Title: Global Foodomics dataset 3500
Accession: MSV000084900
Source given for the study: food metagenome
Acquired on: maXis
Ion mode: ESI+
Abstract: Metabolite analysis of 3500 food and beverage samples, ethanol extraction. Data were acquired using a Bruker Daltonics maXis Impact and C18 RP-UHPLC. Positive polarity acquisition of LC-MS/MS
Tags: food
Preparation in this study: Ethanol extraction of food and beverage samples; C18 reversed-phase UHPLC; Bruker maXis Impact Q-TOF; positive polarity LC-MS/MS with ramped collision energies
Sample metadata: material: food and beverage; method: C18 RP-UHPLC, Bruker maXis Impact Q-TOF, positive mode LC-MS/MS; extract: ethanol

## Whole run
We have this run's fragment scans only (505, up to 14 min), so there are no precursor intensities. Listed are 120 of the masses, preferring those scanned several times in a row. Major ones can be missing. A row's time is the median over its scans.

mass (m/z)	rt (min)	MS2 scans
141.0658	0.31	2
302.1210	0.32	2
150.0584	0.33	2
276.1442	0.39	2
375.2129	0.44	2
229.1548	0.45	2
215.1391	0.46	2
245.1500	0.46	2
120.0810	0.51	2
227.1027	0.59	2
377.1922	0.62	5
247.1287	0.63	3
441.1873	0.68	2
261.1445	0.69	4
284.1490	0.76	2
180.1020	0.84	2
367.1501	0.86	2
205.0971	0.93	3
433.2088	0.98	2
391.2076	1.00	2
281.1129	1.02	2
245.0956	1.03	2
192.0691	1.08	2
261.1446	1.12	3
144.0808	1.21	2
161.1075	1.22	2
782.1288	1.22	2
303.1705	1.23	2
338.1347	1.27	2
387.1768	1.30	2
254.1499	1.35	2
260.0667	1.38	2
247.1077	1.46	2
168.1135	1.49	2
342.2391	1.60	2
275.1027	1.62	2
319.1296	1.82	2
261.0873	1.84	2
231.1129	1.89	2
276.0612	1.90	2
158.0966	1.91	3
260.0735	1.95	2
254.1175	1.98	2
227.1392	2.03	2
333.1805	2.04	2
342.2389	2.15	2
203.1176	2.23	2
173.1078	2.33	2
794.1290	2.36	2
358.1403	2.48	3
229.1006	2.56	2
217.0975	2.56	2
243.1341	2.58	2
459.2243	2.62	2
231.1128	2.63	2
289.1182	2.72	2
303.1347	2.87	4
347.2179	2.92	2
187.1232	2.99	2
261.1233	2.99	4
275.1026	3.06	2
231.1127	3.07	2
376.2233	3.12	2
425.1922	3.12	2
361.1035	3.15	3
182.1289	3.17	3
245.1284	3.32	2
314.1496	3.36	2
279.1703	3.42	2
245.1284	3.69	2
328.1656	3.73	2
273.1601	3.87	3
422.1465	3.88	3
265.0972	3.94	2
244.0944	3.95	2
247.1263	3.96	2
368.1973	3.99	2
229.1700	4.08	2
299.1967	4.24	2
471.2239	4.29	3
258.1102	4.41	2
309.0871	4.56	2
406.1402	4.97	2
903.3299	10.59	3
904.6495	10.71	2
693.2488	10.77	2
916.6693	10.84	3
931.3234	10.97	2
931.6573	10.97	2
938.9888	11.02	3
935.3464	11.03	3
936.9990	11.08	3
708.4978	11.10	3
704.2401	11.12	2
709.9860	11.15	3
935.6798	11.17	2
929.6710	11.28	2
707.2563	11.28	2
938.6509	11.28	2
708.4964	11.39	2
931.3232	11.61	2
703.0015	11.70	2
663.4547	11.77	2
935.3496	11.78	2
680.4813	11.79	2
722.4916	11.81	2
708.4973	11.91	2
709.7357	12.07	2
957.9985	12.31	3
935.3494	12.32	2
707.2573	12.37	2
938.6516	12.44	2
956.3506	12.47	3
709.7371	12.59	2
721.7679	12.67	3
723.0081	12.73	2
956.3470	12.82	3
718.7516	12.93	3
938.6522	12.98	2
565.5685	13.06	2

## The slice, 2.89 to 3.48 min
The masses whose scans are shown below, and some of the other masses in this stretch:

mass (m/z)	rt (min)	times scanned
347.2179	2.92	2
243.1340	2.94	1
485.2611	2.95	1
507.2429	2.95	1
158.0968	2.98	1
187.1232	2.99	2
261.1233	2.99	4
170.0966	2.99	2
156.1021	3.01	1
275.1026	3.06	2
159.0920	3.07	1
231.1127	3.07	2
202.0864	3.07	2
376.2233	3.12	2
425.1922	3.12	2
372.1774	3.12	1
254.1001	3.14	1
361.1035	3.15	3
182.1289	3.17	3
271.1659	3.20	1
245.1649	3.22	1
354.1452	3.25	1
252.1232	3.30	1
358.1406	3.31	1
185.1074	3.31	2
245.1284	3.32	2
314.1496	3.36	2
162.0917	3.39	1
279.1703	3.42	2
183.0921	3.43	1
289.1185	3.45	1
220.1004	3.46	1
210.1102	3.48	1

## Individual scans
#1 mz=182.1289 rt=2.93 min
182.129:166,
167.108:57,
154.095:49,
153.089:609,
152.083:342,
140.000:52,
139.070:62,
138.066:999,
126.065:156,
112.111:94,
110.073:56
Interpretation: Likely formula C9H15N3O ([M+H]+, ion C9H16N3O+). This scan alone may not settle the call. Confidence 0.92.
Annotated peaks:
  m/z 138.066 C6H8N3O+ (C3H8 lost)
  m/z 152.083 C7H10N3O+ (C2H6 lost)
  m/z 153.089 C7H11N3O+•
  m/z 182.129 C9H16N3O+ precursor

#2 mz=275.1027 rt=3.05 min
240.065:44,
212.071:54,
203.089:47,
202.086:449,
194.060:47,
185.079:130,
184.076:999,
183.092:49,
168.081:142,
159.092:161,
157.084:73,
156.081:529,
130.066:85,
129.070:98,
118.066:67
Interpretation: Level 4: C14H14N2O4 | [M+H]+.
Annotated peaks:
  m/z 118.066 C8H8N+ (C6H7NO4 lost)
  m/z 129.070 C10H9+ (C4H6N2O4 lost)
  m/z 130.066 C9H8N+ (C5H7NO4 lost)
  m/z 156.081 C11H10N+ (C3H5NO4 lost)
  m/z 159.092 C10H11N2+ (C4H4O4 lost)
  m/z 168.081 C12H10N+ (C2H5NO4 lost)
  m/z 183.092 C12H11N2+ (C2H4O4 lost)
  m/z 184.076 C12H10NO+ (C2H5NO3 lost)
  m/z 194.060 C13H8NO+
  m/z 202.086 C12H12NO2+ (C2H3NO2 lost)
  m/z 212.071 C13H10NO2+ (CH5NO2 lost)
  m/z 240.065 C14H10NO3+ (H2O + NH3 lost)

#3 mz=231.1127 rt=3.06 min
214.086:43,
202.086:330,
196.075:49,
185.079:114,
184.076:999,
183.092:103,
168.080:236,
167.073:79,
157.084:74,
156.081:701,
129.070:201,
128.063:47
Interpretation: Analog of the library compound (COC(=O)C1(C)NCCc2c1[nH]c1ccccc21); mass difference -14.0157, -CH2. Likely C13H14N2O2, observed as [M+H]+. Likely change: one CH2 fewer (demethylated form or lower homolog). The link is tentative.
Annotated peaks:
  m/z 129.070 C10H9+ (C3H6N2O2 lost)
  m/z 156.081 C11H10N+ (C2H5NO2 lost)
  m/z 168.080 C12H10N+ (CH5NO2 lost)
  m/z 184.076 C12H10NO+ (CH5NO lost)
  m/z 196.075 C13H10NO+ (H2O + NH3 lost)
  m/z 202.086 C12H12NO2+ (CH3N lost)
  m/z 214.086 C13H12NO2+ (NH3 lost)

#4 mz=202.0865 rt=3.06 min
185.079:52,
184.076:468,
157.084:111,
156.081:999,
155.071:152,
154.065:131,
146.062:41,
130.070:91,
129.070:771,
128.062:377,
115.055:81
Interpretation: Formula only (level 4): ion C12H12NO2+; adduct uncertain.
Annotated peaks:
  m/z 115.055 C9H7+ (C3H5NO2 lost)
  m/z 128.062 C10H8+•
  m/z 129.070 C10H9+ (C2H3NO2 lost)
  m/z 154.065 C11H8N+ (CH4O2 lost)
  m/z 156.081 C11H10N+ (CH2O2 lost)
  m/z 184.076 C12H10NO+ (H2O lost)

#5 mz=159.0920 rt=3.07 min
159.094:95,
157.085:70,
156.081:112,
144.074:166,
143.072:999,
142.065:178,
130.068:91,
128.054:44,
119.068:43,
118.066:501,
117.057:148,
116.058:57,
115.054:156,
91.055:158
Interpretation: Composition C10H11N2+; not identified further. Confidence 0.99.
Annotated peaks:
  m/z 91.055 C7H7+ (C3H4N2 lost)
  m/z 115.054 C9H7+ (CH4N2 lost)
  m/z 117.057 C8H7N+•
  m/z 118.066 C8H8N+ (C2H3N lost)
  m/z 142.065 C10H8N+ (NH3 lost)
  m/z 143.072 C10H9N+•

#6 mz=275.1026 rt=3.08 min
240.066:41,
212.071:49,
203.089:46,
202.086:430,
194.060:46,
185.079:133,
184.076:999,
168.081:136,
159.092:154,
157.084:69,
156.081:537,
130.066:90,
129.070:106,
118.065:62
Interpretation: Ion C14H15N2O4+; neutral C14H14N2O4, RDBE 9; structure open.
Annotated peaks:
  m/z 118.065 C8H8N+ (C6H7NO4 lost)
  m/z 129.070 C10H9+ (C4H6N2O4 lost)
  m/z 130.066 C9H8N+ (C5H7NO4 lost)
  m/z 156.081 C11H10N+ (C3H5NO4 lost)
  m/z 159.092 C10H11N2+ (C4H4O4 lost)
  m/z 168.081 C12H10N+ (C2H5NO4 lost)
  m/z 184.076 C12H10NO+ (C2H5NO3 lost)
  m/z 194.060 C13H8NO+
  m/z 202.086 C12H12NO2+ (C2H3NO2 lost)
  m/z 212.071 C13H10NO2+ (CH5NO2 lost)
  m/z 240.066 C14H10NO3+ (H2O + NH3 lost)

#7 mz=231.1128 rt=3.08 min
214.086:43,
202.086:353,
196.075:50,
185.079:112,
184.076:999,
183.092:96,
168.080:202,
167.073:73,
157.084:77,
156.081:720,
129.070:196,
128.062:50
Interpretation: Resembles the [M+H]+ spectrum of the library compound (COC(=O)C1(C)NCCc2c1[nH]c1ccccc21, m/z 245.1285); the precursor differs by -CH2. Ion C13H15N2O2+, neutral C13H14N2O2. Suggests one CH2 fewer (demethylated form or lower homolog). Treat the relationship as a lead only.
Annotated peaks:
  m/z 129.070 C10H9+ (C3H6N2O2 lost)
  m/z 156.081 C11H10N+ (C2H5NO2 lost)
  m/z 168.080 C12H10N+ (CH5NO2 lost)
  m/z 184.076 C12H10NO+ (CH5NO lost)
  m/z 196.075 C13H10NO+ (H2O + NH3 lost)
  m/z 202.086 C12H12NO2+ (CH3N lost)
  m/z 214.086 C13H12NO2+ (NH3 lost)

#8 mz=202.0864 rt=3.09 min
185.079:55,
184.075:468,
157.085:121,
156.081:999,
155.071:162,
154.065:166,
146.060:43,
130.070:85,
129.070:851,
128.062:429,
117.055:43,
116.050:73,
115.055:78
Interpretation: Precursor ion composition C12H12NO2+; no structure assigned.
Annotated peaks:
  m/z 115.055 C9H7+ (C3H5NO2 lost)
  m/z 116.050 C8H6N+ (C4H6O2 lost)
  m/z 128.062 C10H8+•
  m/z 129.070 C10H9+ (C2H3NO2 lost)
  m/z 146.060 C9H8NO+ (C3H4O lost)
  m/z 154.065 C11H8N+ (CH4O2 lost)
  m/z 156.081 C11H10N+ (CH2O2 lost)
  m/z 184.075 C12H10NO+ (H2O lost)

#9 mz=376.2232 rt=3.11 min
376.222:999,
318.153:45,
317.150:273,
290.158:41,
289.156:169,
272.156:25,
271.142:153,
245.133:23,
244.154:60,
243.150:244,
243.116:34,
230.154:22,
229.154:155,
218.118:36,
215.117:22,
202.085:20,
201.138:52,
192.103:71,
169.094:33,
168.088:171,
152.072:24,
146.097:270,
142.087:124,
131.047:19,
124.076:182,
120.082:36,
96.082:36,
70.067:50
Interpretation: Ion formula probably C20H30N3O4+. Another ion of the same compound would help confirm this. Confidence 0.75.
Annotated peaks:
  m/z 124.076 C7H10NO+
  m/z 142.087 C7H12NO2+
  m/z 146.097 C10H12N+
  m/z 192.103 C11H14NO2+ (C9H16N2O2 lost)
  m/z 218.118 C13H16NO2+ (C7H14N2O2 lost)
  m/z 230.154 C15H20NO+ (C5H10N2O3 lost)
  m/z 243.150 C15H19N2O+ (C5H11NO3 lost)
  m/z 245.133 C19H17+
  m/z 289.156 C16H21N2O3+ (C4H9NO lost)
  m/z 317.150 C17H21N2O4+ (C3H9N lost)
  m/z 376.222 C20H30N3O4+ precursor

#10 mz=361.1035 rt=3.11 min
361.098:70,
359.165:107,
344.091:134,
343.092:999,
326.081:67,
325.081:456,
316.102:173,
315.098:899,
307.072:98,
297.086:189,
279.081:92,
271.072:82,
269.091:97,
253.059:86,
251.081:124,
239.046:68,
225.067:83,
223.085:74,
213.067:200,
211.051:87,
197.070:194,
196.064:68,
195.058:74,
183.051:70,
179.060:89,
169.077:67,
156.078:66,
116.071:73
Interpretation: Precursor loses H2O to 343.092, CH2O2 to 315.098. By mass alone: 169.077 C11H9N2+, 116.071 C5H10NO2+.

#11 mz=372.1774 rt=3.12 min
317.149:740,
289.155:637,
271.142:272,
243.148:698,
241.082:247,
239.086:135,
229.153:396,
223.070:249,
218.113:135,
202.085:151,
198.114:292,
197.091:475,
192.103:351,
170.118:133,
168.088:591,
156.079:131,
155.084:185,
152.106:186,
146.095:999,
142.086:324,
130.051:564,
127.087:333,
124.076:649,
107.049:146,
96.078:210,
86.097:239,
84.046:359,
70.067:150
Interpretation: By mass alone: 170.118 C9H16NO2+, 168.088 C6H10N5O+, 130.051 C5H8NO3+, 127.087 C6H11N2O+, 124.076 C7H10NO+, 86.097 C5H12N+. Commonly read as 86.097 (leucine or isoleucine immonium), though other structures fit.

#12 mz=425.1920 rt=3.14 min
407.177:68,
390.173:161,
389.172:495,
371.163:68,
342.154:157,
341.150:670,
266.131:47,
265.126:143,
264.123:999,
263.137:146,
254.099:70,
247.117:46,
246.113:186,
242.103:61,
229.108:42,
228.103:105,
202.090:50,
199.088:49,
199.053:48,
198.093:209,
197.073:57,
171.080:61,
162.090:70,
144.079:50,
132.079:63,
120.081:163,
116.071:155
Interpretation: Likely formula C20H28N2O8 ([M+H]+, ion C20H29N2O8+). Confidence 0.99. Likely class: Carboxylic acids and derivatives.
Ranked candidates for C20H28N2O8 [M+H]+:
  O=C(CNC(Cc1ccccc1)C(=O)N1CCCC1C(=O)O)C(O)C(O)C(O)CO (in silico) (0.19)
  O=C(O)C1CCCN1C(=O)C(Cc1ccccc1)NCC1(O)OC(CO)C(O)C1O (in silico) (0.04)
  not listed (0.77)
Annotated peaks:
  m/z 116.071 C5H10NO2+
  m/z 120.081 C8H10N+
  m/z 171.080 C12H11O+
  m/z 228.103 C14H14NO2+ (C6H15NO6 lost)
  m/z 242.103 C11H16NO5+ (C9H13NO3 lost)
  m/z 246.113 C14H16NO3+ (C6H13NO5 lost)
  m/z 264.123 C14H18NO4+ (C6H11NO4 lost)
  m/z 341.150 C19H21N2O4+
  m/z 389.172 C20H25N2O6+ (2 H2O lost)

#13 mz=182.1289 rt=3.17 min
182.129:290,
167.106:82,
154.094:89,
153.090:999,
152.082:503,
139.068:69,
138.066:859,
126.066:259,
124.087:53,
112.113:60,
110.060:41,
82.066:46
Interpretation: Likely formula C9H15N3O ([M+H]+, ion C9H16N3O+). Confidence 0.99.
Annotated peaks:
  m/z 82.066 C5H8N+ (C4H8N2O lost)
  m/z 110.060 C6H8NO+ (C3H8N2 lost)
  m/z 112.113 C7H14N+ (C2H2N2O lost)
  m/z 124.087 C6H10N3+ (C3H6O lost)
  m/z 126.066 C5H8N3O+ (C4H8 lost)
  m/z 138.066 C6H8N3O+ (C3H8 lost)
  m/z 152.082 C7H10N3O+ (C2H6 lost)
  m/z 153.090 C7H11N3O+•
  m/z 182.129 C9H16N3O+ precursor

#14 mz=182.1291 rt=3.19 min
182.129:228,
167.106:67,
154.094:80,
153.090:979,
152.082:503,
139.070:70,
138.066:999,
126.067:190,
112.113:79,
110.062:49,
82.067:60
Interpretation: Likely formula C9H15N3O ([M+H]+, ion C9H16N3O+). Confidence 0.99.
Annotated peaks:
  m/z 112.113 C7H14N+ (C2H2N2O lost)
  m/z 126.067 C5H8N3O+ (C4H8 lost)
  m/z 138.066 C6H8N3O+ (C3H8 lost)
  m/z 152.082 C7H10N3O+ (C2H6 lost)
  m/z 153.090 C7H11N3O+•
  m/z 182.129 C9H16N3O+ precursor

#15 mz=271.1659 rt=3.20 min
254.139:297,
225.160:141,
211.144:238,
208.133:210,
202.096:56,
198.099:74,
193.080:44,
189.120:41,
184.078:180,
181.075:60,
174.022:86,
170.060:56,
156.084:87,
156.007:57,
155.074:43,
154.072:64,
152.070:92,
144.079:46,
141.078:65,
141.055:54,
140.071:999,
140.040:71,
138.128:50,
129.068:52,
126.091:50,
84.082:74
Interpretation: Ion formula probably C13H23N2O4+. Confidence 0.62.
Annotated peaks:
  m/z 84.082 C5H10N+ (C8H13NO4 lost)
  m/z 126.091 C7H12NO+ (C6H11NO3 lost)
  m/z 138.128 C9H16N+ (C4H7NO4 lost)
  m/z 140.071 C7H10NO2+ (C6H13NO2 lost)
  m/z 141.055 C7H9O3+ (C6H14N2O lost)
  m/z 152.070 C8H10NO2+ (C5H13NO2 lost)
  m/z 208.133 C12H18NO2+ (CH5NO2 lost)
  m/z 211.144 C11H19N2O2+ (C2H4O2 lost)
  m/z 225.160 C12H21N2O2+ (CH2O2 lost)
  m/z 254.139 C13H20NO4+ (NH3 lost)

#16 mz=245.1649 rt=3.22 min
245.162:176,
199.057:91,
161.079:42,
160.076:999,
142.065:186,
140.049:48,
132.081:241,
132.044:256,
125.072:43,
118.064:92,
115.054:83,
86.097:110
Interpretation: Composition C15H21N2O+; not identified further. Confidence 0.99.
Annotated peaks:
  m/z 86.097 C5H12N+ (C10H9NO lost)
  m/z 115.054 C9H7+ (C6H14N2O lost)
  m/z 118.064 C8H8N+ (C7H13NO lost)
  m/z 125.072 C6H9N2O+ (C9H12 lost)
  m/z 132.044 C8H6NO+ (C7H15N lost)
  m/z 132.081 C9H10N+ (C6H11NO lost)
  m/z 142.065 C10H8N+ (C5H13NO lost)
  m/z 160.076 C10H10NO+ (C5H11N lost)

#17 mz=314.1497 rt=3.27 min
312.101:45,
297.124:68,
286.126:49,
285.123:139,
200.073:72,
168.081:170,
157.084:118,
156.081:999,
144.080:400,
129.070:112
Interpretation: Likely formula C17H19N3O3 ([M+H]+, ion C17H20N3O3+). Confidence 0.92.
Ranked candidates for C17H19N3O3 [M+H]+:
  CC1c2[nH]c3ccccc3c2CC2C(=O)N(CCO)CC(=O)N21 (0.21)
  not listed (0.79)
Annotated peaks:
  m/z 129.070 C10H9+ (C7H11N3O3 lost)
  m/z 144.080 C10H10N+ (C7H10N2O3 lost)
  m/z 156.081 C11H10N+ (C6H10N2O3 lost)
  m/z 168.081 C12H10N+ (C5H10N2O3 lost)
  m/z 285.123 C16H17N2O3+ (CH3N lost)
  m/z 297.124 C17H17N2O3+ (NH3 lost)

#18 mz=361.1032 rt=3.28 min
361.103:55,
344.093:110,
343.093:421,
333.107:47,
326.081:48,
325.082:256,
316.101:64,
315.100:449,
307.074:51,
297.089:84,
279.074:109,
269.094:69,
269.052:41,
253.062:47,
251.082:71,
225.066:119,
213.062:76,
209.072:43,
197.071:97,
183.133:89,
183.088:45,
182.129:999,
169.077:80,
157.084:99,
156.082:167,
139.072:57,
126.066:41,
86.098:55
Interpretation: Ion formula probably C17H17N2O7+.

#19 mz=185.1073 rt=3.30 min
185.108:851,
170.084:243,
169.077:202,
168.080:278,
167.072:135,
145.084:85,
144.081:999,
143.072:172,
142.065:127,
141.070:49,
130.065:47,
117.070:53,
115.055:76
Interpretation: Composition C12H13N2+; not identified further. Confidence 1.00. Likely class: Harmala alkaloids.
Annotated peaks:
  m/z 115.055 C9H7+ (C3H6N2 lost)
  m/z 117.070 C9H9+ (C3H4N2 lost)
  m/z 130.065 C9H8N+ (C3H5N lost)
  m/z 141.070 C11H9+ (CH4N2 lost)
  m/z 142.065 C10H8N+ (C2H5N lost)
  m/z 143.072 C10H9N+•
  m/z 144.081 C10H10N+ (C2H3N lost)
  m/z 167.072 C12H9N+•
  m/z 168.080 C12H10N+ (NH3 lost)
  m/z 169.077 C11H9N2+ (CH4 lost)
  m/z 170.084 C11H10N2+•
  m/z 185.108 C12H13N2+ precursor

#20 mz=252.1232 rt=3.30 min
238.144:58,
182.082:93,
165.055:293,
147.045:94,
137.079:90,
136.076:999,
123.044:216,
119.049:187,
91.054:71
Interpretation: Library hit: Tyr-C4:0; C13H17NO4; [M+H]+; CCCC(=O)NC(Cc1ccc(O)cc1)C(=O)O.
Annotated peaks:
  m/z 91.054 C7H7+ benzyl/tropylium
  m/z 119.049 C8H7O+ (C5H11NO3 lost)
  m/z 123.044 C7H7O2+ (C6H11NO2 lost)
  m/z 136.076 C8H10NO+ tyrosine immonium
  m/z 147.045 C9H7O2+ (C4H11NO2 lost)
  m/z 165.055 C9H9O3+ (C4H9NO lost)
  m/z 182.082 C9H12NO3+ (C4H6O lost)

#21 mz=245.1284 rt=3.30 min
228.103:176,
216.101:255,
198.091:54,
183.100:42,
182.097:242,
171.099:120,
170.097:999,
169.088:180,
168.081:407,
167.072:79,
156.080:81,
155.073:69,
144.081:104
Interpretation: Likely formula C14H16N2O2 ([M+H]+, ion C14H17N2O2+). Confidence 0.99.
Ranked candidates for C14H16N2O2 [M+H]+:
  O=C(O)CCC1NCCc2c1[nH]c1ccccc21 (0.49)
  not listed (0.51)
Annotated peaks:
  m/z 144.081 C10H10N+ (C4H7NO2 lost)
  m/z 156.080 C11H10N+ (C3H7NO2 lost)
  m/z 168.081 C12H10N+ (C2H7NO2 lost)
  m/z 170.097 C12H12N+ (C2H5NO2 lost)
  m/z 182.097 C13H12N+ (CH5NO2 lost)
  m/z 198.091 C13H12NO+ (CH5NO lost)
  m/z 216.101 C13H14NO2+ (CH3N lost)

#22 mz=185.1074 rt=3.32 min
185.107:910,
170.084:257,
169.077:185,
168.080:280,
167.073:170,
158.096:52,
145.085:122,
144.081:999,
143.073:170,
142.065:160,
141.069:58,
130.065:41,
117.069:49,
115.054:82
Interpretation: Composition C12H13N2+; not identified further. Confidence 1.00.
Annotated peaks:
  m/z 115.054 C9H7+ (C3H6N2 lost)
  m/z 130.065 C9H8N+ (C3H5N lost)
  m/z 141.069 C11H9+ (CH4N2 lost)
  m/z 142.065 C10H8N+ (C2H5N lost)
  m/z 143.073 C10H9N+•
  m/z 144.081 C10H10N+ (C2H3N lost)
  m/z 158.096 C11H12N+ (HCN lost)
  m/z 167.073 C12H9N+•
  m/z 168.080 C12H10N+ (NH3 lost)
  m/z 169.077 C11H9N2+ (CH4 lost)
  m/z 170.084 C11H10N2+•
  m/z 185.107 C12H13N2+ precursor

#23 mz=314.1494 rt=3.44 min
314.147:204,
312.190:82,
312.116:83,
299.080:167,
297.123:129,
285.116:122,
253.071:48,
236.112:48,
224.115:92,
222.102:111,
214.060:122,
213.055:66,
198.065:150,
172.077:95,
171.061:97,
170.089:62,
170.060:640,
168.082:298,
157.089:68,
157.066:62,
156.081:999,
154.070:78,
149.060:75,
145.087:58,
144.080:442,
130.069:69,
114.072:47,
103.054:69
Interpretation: Ion formula probably C17H20N3O3+. Confidence 0.54.
Ranked candidates for C17H19N3O3 [M+H]+:
  CC1c2[nH]c3ccccc3c2CC2C(=O)N(CCO)CC(=O)N21 (0.23)
  not listed (0.77)
Annotated peaks:
  m/z 103.054 C8H7+
  m/z 144.080 C10H10N+ (C7H10N2O3 lost)
  m/z 145.087 C7H13O3+ (C10H7N3 lost)
  m/z 149.060 C9H9O2+ (C8H11N3O lost)
  m/z 156.081 C11H10N+ (C6H10N2O3 lost)
  m/z 168.082 C12H10N+ (C5H10N2O3 lost)
  m/z 170.060 C11H8NO+ (C6H12N2O2 lost)
  m/z 213.055 C13H9O3+ (C4H11N3 lost)
  m/z 297.123 C17H17N2O3+ (NH3 lost)
  m/z 314.147 C17H20N3O3+ precursor

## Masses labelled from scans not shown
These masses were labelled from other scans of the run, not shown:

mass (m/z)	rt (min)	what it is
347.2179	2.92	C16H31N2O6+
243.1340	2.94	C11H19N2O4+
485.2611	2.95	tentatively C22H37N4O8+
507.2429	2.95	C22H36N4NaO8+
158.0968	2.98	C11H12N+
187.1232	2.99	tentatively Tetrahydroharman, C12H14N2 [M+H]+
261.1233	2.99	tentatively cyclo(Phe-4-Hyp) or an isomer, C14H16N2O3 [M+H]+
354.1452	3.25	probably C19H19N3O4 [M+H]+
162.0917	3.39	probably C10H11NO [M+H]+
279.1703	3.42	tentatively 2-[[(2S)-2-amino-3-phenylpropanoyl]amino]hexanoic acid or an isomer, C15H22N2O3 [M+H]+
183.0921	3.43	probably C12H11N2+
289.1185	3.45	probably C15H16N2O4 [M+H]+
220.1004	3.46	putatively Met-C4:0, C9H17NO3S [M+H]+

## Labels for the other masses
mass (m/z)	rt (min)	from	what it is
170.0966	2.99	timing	probably [M+H-NH3]+ of the molecule that gives 187.1232 (tentatively Tetrahydroharman)
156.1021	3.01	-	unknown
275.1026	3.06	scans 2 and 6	probably C14H14N2O4 [M+H]+
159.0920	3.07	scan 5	C10H11N2+
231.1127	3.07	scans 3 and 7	probably C13H14N2O2 [M+H]+
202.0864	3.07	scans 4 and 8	C12H12NO2+
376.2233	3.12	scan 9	tentatively C20H30N3O4+
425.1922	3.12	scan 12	probably C20H28N2O8 [M+H]+
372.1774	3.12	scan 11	unknown
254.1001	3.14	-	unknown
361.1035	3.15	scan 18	tentatively C17H17N2O7+
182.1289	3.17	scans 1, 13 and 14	probably C9H15N3O [M+H]+
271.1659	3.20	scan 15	tentatively C13H23N2O4+
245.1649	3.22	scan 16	C15H21N2O+
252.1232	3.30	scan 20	putatively Tyr-C4:0, C13H17NO4 [M+H]+
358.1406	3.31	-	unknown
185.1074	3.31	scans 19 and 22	C12H13N2+
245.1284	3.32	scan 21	probably C14H16N2O2 [M+H]+
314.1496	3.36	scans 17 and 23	probably C17H19N3O3 [M+H]+
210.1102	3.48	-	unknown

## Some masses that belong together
- At 2.99 min, 2 masses probably come from one molecule, tentatively Tetrahydroharman (C12H14N2): 187.1232 [M+H]+ and 170.0966 [M+H-NH3]+.